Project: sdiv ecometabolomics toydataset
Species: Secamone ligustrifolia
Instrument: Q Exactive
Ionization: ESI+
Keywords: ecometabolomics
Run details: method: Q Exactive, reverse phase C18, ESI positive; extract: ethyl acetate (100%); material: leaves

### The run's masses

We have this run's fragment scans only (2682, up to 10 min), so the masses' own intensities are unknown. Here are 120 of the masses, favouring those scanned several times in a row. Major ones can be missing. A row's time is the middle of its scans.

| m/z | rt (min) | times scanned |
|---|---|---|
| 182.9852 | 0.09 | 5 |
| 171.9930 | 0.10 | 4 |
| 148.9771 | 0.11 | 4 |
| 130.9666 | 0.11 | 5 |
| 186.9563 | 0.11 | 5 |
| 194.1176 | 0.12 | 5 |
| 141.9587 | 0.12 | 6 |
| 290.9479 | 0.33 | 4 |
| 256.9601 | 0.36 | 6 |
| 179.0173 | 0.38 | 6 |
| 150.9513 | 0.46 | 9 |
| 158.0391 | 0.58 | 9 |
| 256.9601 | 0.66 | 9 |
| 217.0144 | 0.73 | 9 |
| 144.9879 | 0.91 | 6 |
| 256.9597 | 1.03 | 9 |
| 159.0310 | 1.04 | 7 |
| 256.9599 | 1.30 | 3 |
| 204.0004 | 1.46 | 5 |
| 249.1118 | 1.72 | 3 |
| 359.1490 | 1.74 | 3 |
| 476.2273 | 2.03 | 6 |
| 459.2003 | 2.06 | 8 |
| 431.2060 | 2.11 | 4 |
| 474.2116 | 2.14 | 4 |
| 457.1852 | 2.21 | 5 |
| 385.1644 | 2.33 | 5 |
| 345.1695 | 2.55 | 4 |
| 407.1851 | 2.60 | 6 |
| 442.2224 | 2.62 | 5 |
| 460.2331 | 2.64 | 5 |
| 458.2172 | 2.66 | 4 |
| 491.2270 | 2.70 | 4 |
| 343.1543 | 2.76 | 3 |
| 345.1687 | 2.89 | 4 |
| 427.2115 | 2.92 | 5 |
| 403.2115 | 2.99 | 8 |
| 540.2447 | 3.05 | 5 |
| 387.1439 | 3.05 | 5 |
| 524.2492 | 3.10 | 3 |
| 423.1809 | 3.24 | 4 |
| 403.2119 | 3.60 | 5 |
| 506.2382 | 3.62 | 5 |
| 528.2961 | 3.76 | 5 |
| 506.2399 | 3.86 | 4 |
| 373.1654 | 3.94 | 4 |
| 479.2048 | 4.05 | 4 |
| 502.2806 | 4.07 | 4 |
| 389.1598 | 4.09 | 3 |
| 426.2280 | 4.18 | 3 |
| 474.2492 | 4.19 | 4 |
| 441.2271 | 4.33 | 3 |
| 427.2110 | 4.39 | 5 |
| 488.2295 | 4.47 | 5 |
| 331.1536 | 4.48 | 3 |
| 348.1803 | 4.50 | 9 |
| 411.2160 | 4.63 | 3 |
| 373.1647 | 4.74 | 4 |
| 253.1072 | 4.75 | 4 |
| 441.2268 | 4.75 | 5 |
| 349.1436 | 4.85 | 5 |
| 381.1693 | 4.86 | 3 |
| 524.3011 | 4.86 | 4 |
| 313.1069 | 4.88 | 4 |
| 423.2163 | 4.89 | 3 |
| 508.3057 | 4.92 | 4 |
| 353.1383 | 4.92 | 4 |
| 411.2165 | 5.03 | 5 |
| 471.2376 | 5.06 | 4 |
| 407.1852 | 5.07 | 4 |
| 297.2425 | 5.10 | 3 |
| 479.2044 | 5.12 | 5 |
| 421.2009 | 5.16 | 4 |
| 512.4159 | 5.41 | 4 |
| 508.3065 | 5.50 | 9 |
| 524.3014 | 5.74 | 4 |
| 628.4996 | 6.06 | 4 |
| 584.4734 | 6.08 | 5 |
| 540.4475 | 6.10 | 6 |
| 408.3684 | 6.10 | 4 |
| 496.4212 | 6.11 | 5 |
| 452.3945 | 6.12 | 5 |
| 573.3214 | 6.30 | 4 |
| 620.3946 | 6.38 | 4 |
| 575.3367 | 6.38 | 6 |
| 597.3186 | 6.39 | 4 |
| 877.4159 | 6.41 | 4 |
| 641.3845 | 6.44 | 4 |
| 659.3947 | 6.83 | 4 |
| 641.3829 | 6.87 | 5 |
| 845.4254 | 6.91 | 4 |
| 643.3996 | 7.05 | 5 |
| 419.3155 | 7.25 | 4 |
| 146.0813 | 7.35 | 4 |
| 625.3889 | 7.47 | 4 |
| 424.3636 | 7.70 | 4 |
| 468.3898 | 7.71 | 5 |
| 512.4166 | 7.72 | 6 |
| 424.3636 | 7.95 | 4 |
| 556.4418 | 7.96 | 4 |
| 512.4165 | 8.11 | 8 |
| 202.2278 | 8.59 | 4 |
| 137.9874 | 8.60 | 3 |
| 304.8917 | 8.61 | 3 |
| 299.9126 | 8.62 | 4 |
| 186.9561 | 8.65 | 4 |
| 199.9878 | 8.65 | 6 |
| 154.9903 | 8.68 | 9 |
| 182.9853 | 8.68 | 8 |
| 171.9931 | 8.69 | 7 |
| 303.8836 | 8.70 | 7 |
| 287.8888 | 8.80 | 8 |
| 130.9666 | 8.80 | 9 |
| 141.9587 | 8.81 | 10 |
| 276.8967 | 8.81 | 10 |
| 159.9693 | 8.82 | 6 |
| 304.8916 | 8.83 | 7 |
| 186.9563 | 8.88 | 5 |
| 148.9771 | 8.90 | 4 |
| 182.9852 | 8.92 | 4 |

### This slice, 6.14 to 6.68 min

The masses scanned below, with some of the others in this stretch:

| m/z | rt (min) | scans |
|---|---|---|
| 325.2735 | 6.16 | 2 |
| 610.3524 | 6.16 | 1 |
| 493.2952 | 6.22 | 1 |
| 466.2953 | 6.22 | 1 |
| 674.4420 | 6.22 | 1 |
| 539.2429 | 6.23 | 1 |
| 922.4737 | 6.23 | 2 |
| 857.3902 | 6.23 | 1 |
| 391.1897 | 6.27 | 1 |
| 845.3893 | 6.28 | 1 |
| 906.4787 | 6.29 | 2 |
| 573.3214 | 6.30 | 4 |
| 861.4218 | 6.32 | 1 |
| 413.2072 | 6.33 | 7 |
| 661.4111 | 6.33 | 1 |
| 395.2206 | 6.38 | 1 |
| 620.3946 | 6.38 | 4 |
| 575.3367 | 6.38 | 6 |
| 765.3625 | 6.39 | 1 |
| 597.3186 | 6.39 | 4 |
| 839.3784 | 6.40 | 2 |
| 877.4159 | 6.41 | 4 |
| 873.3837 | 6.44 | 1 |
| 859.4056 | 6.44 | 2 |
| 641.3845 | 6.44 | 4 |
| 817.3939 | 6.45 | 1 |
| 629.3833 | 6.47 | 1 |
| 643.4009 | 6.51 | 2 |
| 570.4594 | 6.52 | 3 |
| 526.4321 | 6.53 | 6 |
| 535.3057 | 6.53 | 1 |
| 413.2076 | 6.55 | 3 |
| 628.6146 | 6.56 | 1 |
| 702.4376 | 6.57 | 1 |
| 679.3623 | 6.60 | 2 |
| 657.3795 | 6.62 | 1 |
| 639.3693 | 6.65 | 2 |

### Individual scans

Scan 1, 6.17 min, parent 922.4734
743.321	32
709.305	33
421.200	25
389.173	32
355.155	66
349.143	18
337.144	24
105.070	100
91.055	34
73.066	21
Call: Low-mass fragments fit 105.070 C8H9+, 91.055 C7H7+, 73.066 C4H9O+. Possible markers: 91.055 (benzyl or tropylium).

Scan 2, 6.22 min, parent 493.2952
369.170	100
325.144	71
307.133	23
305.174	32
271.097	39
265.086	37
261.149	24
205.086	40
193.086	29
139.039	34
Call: Tentative composition C31H41O5+. Confidence 0.57.
Annotated peaks: m/z 369.170 C22H25O5+ | m/z 325.144 C20H21O4+ | m/z 307.133 C20H19O3+ | m/z 271.097 C16H15O4+ | m/z 261.149 C16H21O3+ | m/z 205.086 C12H13O3+ | m/z 193.086 C11H13O3+ | m/z 139.039 C7H7O3+

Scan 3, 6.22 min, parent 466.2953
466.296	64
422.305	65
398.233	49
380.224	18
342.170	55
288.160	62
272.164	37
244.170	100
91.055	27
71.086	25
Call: Ion formula C29H40NO4+; adduct and structure open. Confidence 0.94.
Annotated peaks: m/z 466.296 C29H40NO4+ precursor | m/z 422.305 C28H40NO2+ (CO2 lost) | m/z 398.233 C24H32NO4+ (C5H8 lost) | m/z 380.224 C24H30NO3+ (C5H10O lost) | m/z 342.170 C20H24NO4+ | m/z 288.160 C17H22NO3+ | m/z 244.170 C16H22NO+ | m/z 91.055 C7H7+ | m/z 71.086 C5H11+

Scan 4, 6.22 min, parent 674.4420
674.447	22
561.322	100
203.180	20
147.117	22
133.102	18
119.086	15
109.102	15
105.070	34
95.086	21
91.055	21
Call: Candidate ion formulas, none certain: C42H60NO6+, score 0.46. Low-mass fragments fit 147.117 C11H15+, 133.102 C10H13+, 119.086 C9H11+, 109.102 C8H13+, 105.070 C8H9+, 95.086 C7H11+, 91.055 C7H7+. Possible markers: 91.055 (benzyl or tropylium).

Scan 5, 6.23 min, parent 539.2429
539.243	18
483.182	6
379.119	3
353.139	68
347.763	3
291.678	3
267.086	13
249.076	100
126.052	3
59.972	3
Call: Candidate ion formulas, none certain: C34H35O6+, score 0.67. If right, neutral C34H34O6, [M+H]+. If C34H35O6+: fragment formulas: 483.182 C30H27O6+, 353.139 C21H21O5+, 267.086 C13H15O6+, 249.076 C13H13O5+.

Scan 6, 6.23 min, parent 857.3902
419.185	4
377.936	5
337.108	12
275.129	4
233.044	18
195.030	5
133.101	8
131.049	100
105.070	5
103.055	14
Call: Low-mass fragments fit 133.101 C10H13+, 103.055 C8H7+.

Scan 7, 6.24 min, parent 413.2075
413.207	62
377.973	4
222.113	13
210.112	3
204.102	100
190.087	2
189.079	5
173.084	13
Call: [M+H]+ of C23H28N2O5. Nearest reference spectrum Reserpiline, COC(=O)C1=COC(C)C2CN3CCc4c([nH]c5cc(OC)c(OC)cc45)C3CC12; the fit is partial, so an isomer is as likely. Class: Alkaloids and derivatives / Yohimbine alkaloids.
Annotated peaks: m/z 413.207 C23H29N2O5+ precursor | m/z 222.113 C12H16NO3+ | m/z 204.102 C12H14NO2+ | m/z 190.087 C11H12NO2+ | m/z 173.084 C11H11NO+•

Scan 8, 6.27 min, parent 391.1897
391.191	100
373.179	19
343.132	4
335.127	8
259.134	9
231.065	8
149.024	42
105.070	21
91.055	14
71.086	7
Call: C25H27O4+; most likely C25H26O4 as [M+H]+. No structure assigned. Confidence 0.84. Likely class: Linear 1,3-diarylpropanoids.
Annotated peaks: m/z 391.191 C25H27O4+ precursor | m/z 259.134 C16H19O3+ | m/z 231.065 C13H11O4+ | m/z 149.024 C8H5O3+ | m/z 105.070 C8H9+ | m/z 91.055 C7H7+ | m/z 71.086 C5H11+
Chance of each structure for C25H26O4 [M+H]+: CC1(C)C=Cc2c(O)c(C(=O)CCc3ccccc3)c3c(c2O1)C=CC(C)(C)O3 (in silico): 0.22 | other: 0.78

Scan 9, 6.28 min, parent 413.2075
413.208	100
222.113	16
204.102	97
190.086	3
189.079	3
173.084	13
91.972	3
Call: Level 3: C23H28N2O5 | [M+H]+ | Reserpiline or isomer | COC(=O)C1=COC(C)C2CN3CCc4c([nH]c5cc(OC)c(OC)cc45)C3CC12. (Alkaloids and derivatives > Yohimbine alkaloids).
Annotated peaks: m/z 413.208 C23H29N2O5+ precursor | m/z 222.113 C12H16NO3+ | m/z 204.102 C12H14NO2+ | m/z 190.086 C11H12NO2+ | m/z 173.084 C11H11NO+•

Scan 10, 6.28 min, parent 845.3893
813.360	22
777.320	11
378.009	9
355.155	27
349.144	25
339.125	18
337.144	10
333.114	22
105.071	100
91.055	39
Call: Low-mass fragments fit 105.071 C8H9+, 91.055 C7H7+. Possible markers: 91.055 (benzyl or tropylium).

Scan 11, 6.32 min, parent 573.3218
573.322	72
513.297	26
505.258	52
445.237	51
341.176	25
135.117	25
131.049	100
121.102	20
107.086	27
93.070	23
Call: Ion formula C36H45O6+; adduct and structure open. Confidence 1.00.
Annotated peaks: m/z 573.322 C36H45O6+ precursor | m/z 505.258 C31H37O6+ (C5H8 lost) | m/z 445.237 C29H33O4+ | m/z 341.176 C21H25O4+ | m/z 135.117 C10H15+ | m/z 131.049 C9H7O+ | m/z 121.102 C9H13+ | m/z 107.086 C8H11+ | m/z 93.070 C7H9+

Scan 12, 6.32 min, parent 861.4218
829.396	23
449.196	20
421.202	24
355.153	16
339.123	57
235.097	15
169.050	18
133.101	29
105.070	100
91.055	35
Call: Low-mass fragments fit 133.101 C10H13+, 105.070 C8H9+, 91.055 C7H7+. Possible markers: 91.055 (benzyl or tropylium).

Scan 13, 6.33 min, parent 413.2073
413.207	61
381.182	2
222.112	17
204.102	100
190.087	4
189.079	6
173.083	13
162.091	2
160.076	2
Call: C23H28N2O5, [M+H]+: Reserpiline or an isomer (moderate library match). C1CN2CC3C(C)OC=C(C(=O)OC)C3CC2c2[nH]c3cc(OC)c(OC)cc3c21.
Annotated peaks: m/z 413.207 C23H29N2O5+ precursor | m/z 381.182 C22H25N2O4+ (CH4O lost) | m/z 222.112 C12H16NO3+ | m/z 204.102 C12H14NO2+ | m/z 190.087 C11H12NO2+ | m/z 173.083 C11H11NO+• | m/z 160.076 C10H10NO+

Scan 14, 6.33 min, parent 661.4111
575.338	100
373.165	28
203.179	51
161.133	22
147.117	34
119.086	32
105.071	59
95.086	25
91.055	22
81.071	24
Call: Candidate ion formulas, none certain: C41H57O7+, score 0.32. Low-mass fragments fit 161.133 C12H17+, 147.117 C11H15+, 119.086 C9H11+, 105.071 C8H9+, 95.086 C7H11+, 91.055 C7H7+, 81.071 C6H9+. Possible markers: 91.055 (benzyl or tropylium).

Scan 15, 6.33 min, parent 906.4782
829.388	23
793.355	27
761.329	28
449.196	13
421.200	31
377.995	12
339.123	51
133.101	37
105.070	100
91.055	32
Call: Low-mass fragments fit 133.101 C10H13+, 105.070 C8H9+, 91.055 C7H7+. Possible markers: 91.055 (benzyl or tropylium).

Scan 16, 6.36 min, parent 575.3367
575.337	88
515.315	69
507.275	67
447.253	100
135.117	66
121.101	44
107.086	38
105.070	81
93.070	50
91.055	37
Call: C36H47O6+; most likely C36H46O6 as [M+H]+. No structure assigned. Confidence 0.84.
Annotated peaks: m/z 575.337 C36H47O6+ precursor | m/z 507.275 C31H39O6+ (C5H8 lost) | m/z 135.117 C10H15+ | m/z 121.101 C9H13+ | m/z 107.086 C8H11+ | m/z 105.070 C8H9+ | m/z 93.070 C7H9+ | m/z 91.055 C7H7+

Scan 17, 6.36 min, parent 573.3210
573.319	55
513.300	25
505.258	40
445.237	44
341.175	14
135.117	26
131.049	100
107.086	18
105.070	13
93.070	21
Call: Neutral losses: C2H4O2 to 513.300. Low-mass fragments fit 135.117 C10H15+, 107.086 C8H11+, 105.070 C8H9+, 93.070 C7H9+.

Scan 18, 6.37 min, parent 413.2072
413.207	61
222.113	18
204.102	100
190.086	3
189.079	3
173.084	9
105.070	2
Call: Level 3: C23H28N2O5 | [M+H]+ | Reserpiline or isomer | COC(=O)C1=COC(C)C2CN3CCc4c([nH]c5cc(OC)c(OC)cc45)C3CC12.
Annotated peaks: m/z 413.207 C23H29N2O5+ precursor | m/z 222.113 C12H16NO3+ | m/z 204.102 C12H14NO2+ | m/z 190.086 C11H12NO2+

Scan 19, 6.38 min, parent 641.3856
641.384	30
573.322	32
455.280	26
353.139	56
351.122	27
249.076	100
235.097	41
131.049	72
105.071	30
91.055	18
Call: Low-mass fragments fit 105.071 C8H9+, 91.055 C7H7+. Possible markers: 91.055 (benzyl or tropylium).

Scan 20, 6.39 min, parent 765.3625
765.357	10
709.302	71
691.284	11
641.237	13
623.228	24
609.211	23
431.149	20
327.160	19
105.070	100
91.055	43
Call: Neutral losses: C4H8 to 709.302. Low-mass fragments fit 105.070 C8H9+, 91.055 C7H7+. Possible markers: 91.055 (benzyl or tropylium).

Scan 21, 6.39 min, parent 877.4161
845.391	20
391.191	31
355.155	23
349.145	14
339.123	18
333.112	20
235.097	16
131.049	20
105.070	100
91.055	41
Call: Tentative composition C52H61O12+. Confidence 0.53.
Annotated peaks: m/z 845.391 C51H57O11+ (CH4O lost) | m/z 391.191 C25H27O4+ | m/z 355.155 C21H23O5+ | m/z 349.145 C22H21O4+ | m/z 339.123 C20H19O5+ | m/z 235.097 C13H15O4+ | m/z 131.049 C9H7O+ | m/z 105.070 C8H9+ | m/z 91.055 C7H7+

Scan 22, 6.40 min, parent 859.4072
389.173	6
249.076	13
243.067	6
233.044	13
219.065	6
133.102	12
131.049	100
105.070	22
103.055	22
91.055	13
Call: Low-mass fragments fit 133.102 C10H13+, 105.070 C8H9+, 103.055 C8H7+, 91.055 C7H7+.

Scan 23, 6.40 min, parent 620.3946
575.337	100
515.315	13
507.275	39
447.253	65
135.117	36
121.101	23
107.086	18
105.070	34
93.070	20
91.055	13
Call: Tentative composition C38H54NO6+. Confidence 0.84.
Annotated peaks: m/z 575.337 C36H47O6+ (C2H7N lost) | m/z 507.275 C31H39O6+ | m/z 447.253 C29H35O4+ | m/z 135.117 C10H15+ | m/z 121.101 C9H13+ | m/z 107.086 C8H11+ | m/z 105.070 C8H9+ | m/z 93.070 C7H9+ | m/z 91.055 C7H7+

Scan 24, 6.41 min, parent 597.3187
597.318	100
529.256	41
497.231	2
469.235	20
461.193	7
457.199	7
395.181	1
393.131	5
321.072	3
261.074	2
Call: Appears at about the same time as scan 16, and together they fit one molecule, C36H46O6, as [M+H]+ there and [M+Na]+ here. The ion is then C36H46NaO6+.
Annotated peaks: m/z 597.318 C36H46NaO6+ precursor | m/z 529.256 C31H38NaO6+ (C5H8 lost) | m/z 497.231 C30H34NaO5+ | m/z 469.235 C29H34NaO4+ | m/z 457.199 C27H30NaO5+ | m/z 393.131 C21H22NaO6+ | m/z 261.074 C12H14NaO5+

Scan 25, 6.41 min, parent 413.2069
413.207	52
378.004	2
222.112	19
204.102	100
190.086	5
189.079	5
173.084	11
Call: Level 3: C23H28N2O5 | [M+H]+ | Reserpiline or isomer | O1C=C(C(=O)OC)C2CC3c4[nH]c5cc(OC)c(OC)cc5c4CCN3CC2C1C.
Annotated peaks: m/z 413.207 C23H29N2O5+ precursor | m/z 204.102 C12H14NO2+ | m/z 190.086 C11H12NO2+ | m/z 173.084 C11H11NO+•

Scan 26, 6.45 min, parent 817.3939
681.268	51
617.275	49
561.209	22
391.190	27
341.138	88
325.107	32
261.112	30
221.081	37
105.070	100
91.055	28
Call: Low-mass fragments fit 105.070 C8H9+, 91.055 C7H7+. Possible markers: 91.055 (benzyl or tropylium).

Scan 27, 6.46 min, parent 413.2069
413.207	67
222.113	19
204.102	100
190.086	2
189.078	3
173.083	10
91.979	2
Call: Level 3: C23H28N2O5 | [M+H]+ | Reserpiline or isomer | COC(=O)C1=COC(C)C2CN3CCc4c([nH]c5cc(OC)c(OC)cc45)C3CC12. (Alkaloids and derivatives / Yohimbine alkaloids).
Annotated peaks: m/z 413.207 C23H29N2O5+ precursor | m/z 222.113 C12H16NO3+ | m/z 204.102 C12H14NO2+

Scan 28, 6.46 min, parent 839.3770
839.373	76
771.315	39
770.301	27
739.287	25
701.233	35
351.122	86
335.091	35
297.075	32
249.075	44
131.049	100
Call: No confident match or formula.

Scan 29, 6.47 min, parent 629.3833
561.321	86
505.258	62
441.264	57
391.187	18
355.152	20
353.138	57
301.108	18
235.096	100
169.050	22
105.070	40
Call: Low-mass fragments fit 105.070 C8H9+.

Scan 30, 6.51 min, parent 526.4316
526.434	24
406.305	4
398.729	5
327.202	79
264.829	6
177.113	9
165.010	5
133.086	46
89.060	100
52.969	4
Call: C27H60NO8+; most likely C27H56O8 as [M+NH4]+. No structure assigned. Confidence 0.97. Likely class: Organooxygen compounds.
Annotated peaks: m/z 526.434 C27H60NO8+ precursor | m/z 327.202 C14H31O8+
Chance of each structure for C27H56O8 [M+NH4]+: CCCCCCCCCCCCCOCCOCCOCCOCCOCCOCCOCCO: 0.19 | CCCCCCCCCCCC(C)OCCOCCOCCOCCOCCOCCOCCO (in silico): 0.10 | other: 0.71

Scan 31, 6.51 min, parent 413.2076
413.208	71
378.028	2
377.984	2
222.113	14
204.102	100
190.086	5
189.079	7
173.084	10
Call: [M+H]+ of C23H28N2O5. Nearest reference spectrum Reserpiline, COC(=O)C1=COC(C)C2CN3CCc4c([nH]c5cc(OC)c(OC)cc45)C3CC12; the fit is partial, so an isomer is as likely. Compound class: Yohimbine alkaloids.
Annotated peaks: m/z 413.208 C23H29N2O5+ precursor | m/z 222.113 C12H16NO3+ | m/z 204.102 C12H14NO2+ | m/z 190.086 C11H12NO2+ | m/z 173.084 C11H11NO+•

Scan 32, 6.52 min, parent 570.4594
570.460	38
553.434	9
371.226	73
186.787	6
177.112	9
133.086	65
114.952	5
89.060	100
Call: C29H64NO9+; most likely C29H60O9 as [M+NH4]+. No structure assigned. Confidence 0.94. Likely class: Organooxygen compounds.
Annotated peaks: m/z 570.460 C29H64NO9+ precursor | m/z 553.434 C29H61O9+ (NH3 lost) | m/z 177.112 C8H17O4+ | m/z 133.086 C6H13O3+ | m/z 89.060 C4H9O2+
Chance of each structure for C29H60O9 [M+NH4]+: CCCCCCCCCCCC(C)OCCOCCOCCOCCOCCOCCOCCOCCO: 0.26 | CCCCCCCCCCCCCOCCOCCOCCOCCOCCOCCOCCOCCO: 0.14 | CCCCCCCCCCC(CC)OCCOCCOCCOCCOCCOCCOCCOCCO (in silico): 0.04 | CCCCCCC(CCCCCC)OCCOCCOCCOCCOCCOCCOCCOCCO (in silico): 0.03 | other: 0.53

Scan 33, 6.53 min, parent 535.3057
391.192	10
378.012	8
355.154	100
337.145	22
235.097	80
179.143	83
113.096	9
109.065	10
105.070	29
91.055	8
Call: Low-mass fragments fit 113.096 C7H13O+, 109.065 C7H9O+, 105.070 C8H9+, 91.055 C7H7+.

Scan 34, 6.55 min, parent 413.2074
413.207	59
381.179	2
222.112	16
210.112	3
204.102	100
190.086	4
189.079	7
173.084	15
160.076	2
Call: Formula C23H28N2O5, ion [M+H]+. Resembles Reserpiline (COC(=O)C1=COC(C)C2CN3CCc4c([nH]c5cc(OC)c(OC)cc45)C3CC12) but not peak for peak; possibly an isomer. (Alkaloids and derivatives > Yohimbine alkaloids).
Annotated peaks: m/z 413.207 C23H29N2O5+ precursor | m/z 204.102 C12H14NO2+ | m/z 190.086 C11H12NO2+ | m/z 173.084 C11H11NO+• | m/z 160.076 C10H10NO+

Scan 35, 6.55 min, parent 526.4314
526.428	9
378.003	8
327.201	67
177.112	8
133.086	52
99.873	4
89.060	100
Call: C27H60NO8+; most likely C27H56O8 as [M+NH4]+. No structure assigned. Confidence 0.98. Likely class: Organooxygen compounds.
Chance of each structure for C27H56O8 [M+NH4]+: CCCCCCCCCCCCCOCCOCCOCCOCCOCCOCCOCCO: 0.19 | CCCCCCCCCCCC(C)OCCOCCOCCOCCOCCOCCOCCO (in silico): 0.10 | other: 0.71

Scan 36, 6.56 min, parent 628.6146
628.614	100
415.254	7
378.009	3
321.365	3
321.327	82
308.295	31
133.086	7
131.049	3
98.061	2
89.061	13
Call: Low-mass fragments fit 133.086 C6H13O3+, 89.061 C4H9O2+. Possible markers: 89.061 (polyethylene glycol unit).

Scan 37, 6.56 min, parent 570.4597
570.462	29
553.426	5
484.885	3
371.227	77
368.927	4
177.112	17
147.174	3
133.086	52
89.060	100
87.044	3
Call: C29H64NO9+; most likely C29H60O9 as [M+NH4]+. No structure assigned. Confidence 0.94. Likely class: Organooxygen compounds.
Annotated peaks: m/z 570.462 C29H64NO9+ precursor | m/z 177.112 C8H17O4+ | m/z 133.086 C6H13O3+ | m/z 89.060 C4H9O2+
Chance of each structure for C29H60O9 [M+NH4]+: CCCCCCCCCCCC(C)OCCOCCOCCOCCOCCOCCOCCOCCO: 0.26 | CCCCCCCCCCCCCOCCOCCOCCOCCOCCOCCOCCOCCO: 0.14 | CCCCCCCCCCC(CC)OCCOCCOCCOCCOCCOCCOCCOCCO (in silico): 0.04 | CCCCCCC(CCCCCC)OCCOCCOCCOCCOCCOCCOCCOCCO (in silico): 0.03 | other: 0.53

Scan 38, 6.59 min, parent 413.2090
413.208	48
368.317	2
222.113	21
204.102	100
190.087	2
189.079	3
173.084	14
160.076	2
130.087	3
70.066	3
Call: Level 3: C23H28N2O5 | [M+H]+ | Reserpiline or isomer | COC(=O)C1=COC(C)C2CN3CCc4c([nH]c5cc(OC)c(OC)cc45)C3CC12. Belongs to Alkaloids and derivatives > Yohimbine alkaloids.
Annotated peaks: m/z 413.208 C23H29N2O5+ precursor | m/z 222.113 C12H16NO3+ | m/z 204.102 C12H14NO2+ | m/z 190.087 C11H12NO2+ | m/z 173.084 C11H11NO+• | m/z 160.076 C10H10NO+

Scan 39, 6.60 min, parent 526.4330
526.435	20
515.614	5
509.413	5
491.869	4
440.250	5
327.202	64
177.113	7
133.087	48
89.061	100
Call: C27H60NO8+; most likely C27H56O8 as [M+NH4]+. No structure assigned. Confidence 0.97. Likely class: Organooxygen compounds.
Annotated peaks: m/z 526.435 C27H60NO8+ precursor | m/z 327.202 C14H31O8+
Chance of each structure for C27H56O8 [M+NH4]+: CCCCCCCCCCCCCOCCOCCOCCOCCOCCOCCOCCO: 0.19 | CCCCCCCCCCCC(C)OCCOCCOCCOCCOCCOCCOCCO (in silico): 0.10 | other: 0.71

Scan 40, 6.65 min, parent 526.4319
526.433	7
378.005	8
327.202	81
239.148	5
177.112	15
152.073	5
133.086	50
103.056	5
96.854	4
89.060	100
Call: C27H60NO8+; most likely C27H56O8 as [M+NH4]+. No structure assigned. Confidence 0.97. Likely class: Organooxygen compounds.
Annotated peaks: m/z 526.433 C27H60NO8+ precursor | m/z 327.202 C14H31O8+ | m/z 103.056 C8H7+
Chance of each structure for C27H56O8 [M+NH4]+: CCCCCCCCCCCCCOCCOCCOCCOCCOCCOCCOCCO: 0.19 | CCCCCCCCCCCC(C)OCCOCCOCCOCCOCCOCCOCCO (in silico): 0.10 | other: 0.71

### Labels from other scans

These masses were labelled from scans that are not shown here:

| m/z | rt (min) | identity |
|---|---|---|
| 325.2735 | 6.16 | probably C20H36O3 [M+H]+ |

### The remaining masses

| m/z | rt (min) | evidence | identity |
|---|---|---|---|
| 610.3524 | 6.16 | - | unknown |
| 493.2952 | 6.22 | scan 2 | tentatively C31H41O5+ |
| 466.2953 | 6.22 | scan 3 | C29H40NO4+ |
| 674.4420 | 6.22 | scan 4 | unknown |
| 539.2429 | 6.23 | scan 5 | unknown |
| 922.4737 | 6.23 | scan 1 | unknown |
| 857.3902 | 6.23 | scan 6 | unknown |
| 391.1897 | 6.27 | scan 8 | probably C25H26O4 [M+H]+ |
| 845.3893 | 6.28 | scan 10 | unknown |
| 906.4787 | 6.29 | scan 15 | unknown |
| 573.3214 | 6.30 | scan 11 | C36H45O6+ |
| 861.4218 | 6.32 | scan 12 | unknown |
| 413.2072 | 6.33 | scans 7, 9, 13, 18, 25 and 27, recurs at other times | tentatively Reserpiline or an isomer, C23H28N2O5 [M+H]+ (perhaps background, or a peak's tail) |
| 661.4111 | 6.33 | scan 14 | unknown |
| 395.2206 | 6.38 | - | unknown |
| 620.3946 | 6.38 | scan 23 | tentatively C38H54NO6+ |
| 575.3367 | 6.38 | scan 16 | probably C36H46O6 [M+H]+ |
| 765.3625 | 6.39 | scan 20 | unknown |
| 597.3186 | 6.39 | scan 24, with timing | probably [M+Na]+ of the molecule that gives 575.3367 (C36H46O6) |
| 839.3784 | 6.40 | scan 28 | unknown |
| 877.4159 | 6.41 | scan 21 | tentatively C52H61O12+ |
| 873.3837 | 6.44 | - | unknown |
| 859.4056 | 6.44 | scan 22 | unknown |
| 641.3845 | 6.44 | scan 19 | unknown |
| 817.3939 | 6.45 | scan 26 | unknown |
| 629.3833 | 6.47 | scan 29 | unknown |
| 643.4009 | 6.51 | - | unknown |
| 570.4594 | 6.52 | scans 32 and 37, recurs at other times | probably C29H60O9 [M+NH4]+ (perhaps background, or a peak's tail) |
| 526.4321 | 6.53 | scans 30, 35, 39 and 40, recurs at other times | probably C27H56O8 [M+NH4]+ (perhaps background, or a peak's tail) |
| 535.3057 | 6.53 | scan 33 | unknown |
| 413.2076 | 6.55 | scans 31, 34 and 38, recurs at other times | tentatively Reserpiline or an isomer, C23H28N2O5 [M+H]+ (perhaps background, or a peak's tail) |
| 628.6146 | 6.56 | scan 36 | unknown |
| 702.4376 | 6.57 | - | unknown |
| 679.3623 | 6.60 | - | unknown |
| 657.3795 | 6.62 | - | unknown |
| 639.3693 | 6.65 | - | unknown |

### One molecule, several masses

- At 6.38 min, 2 masses probably come from one molecule, C36H46O6: 575.3367 [M+H]+ and 597.3186 [M+Na]+.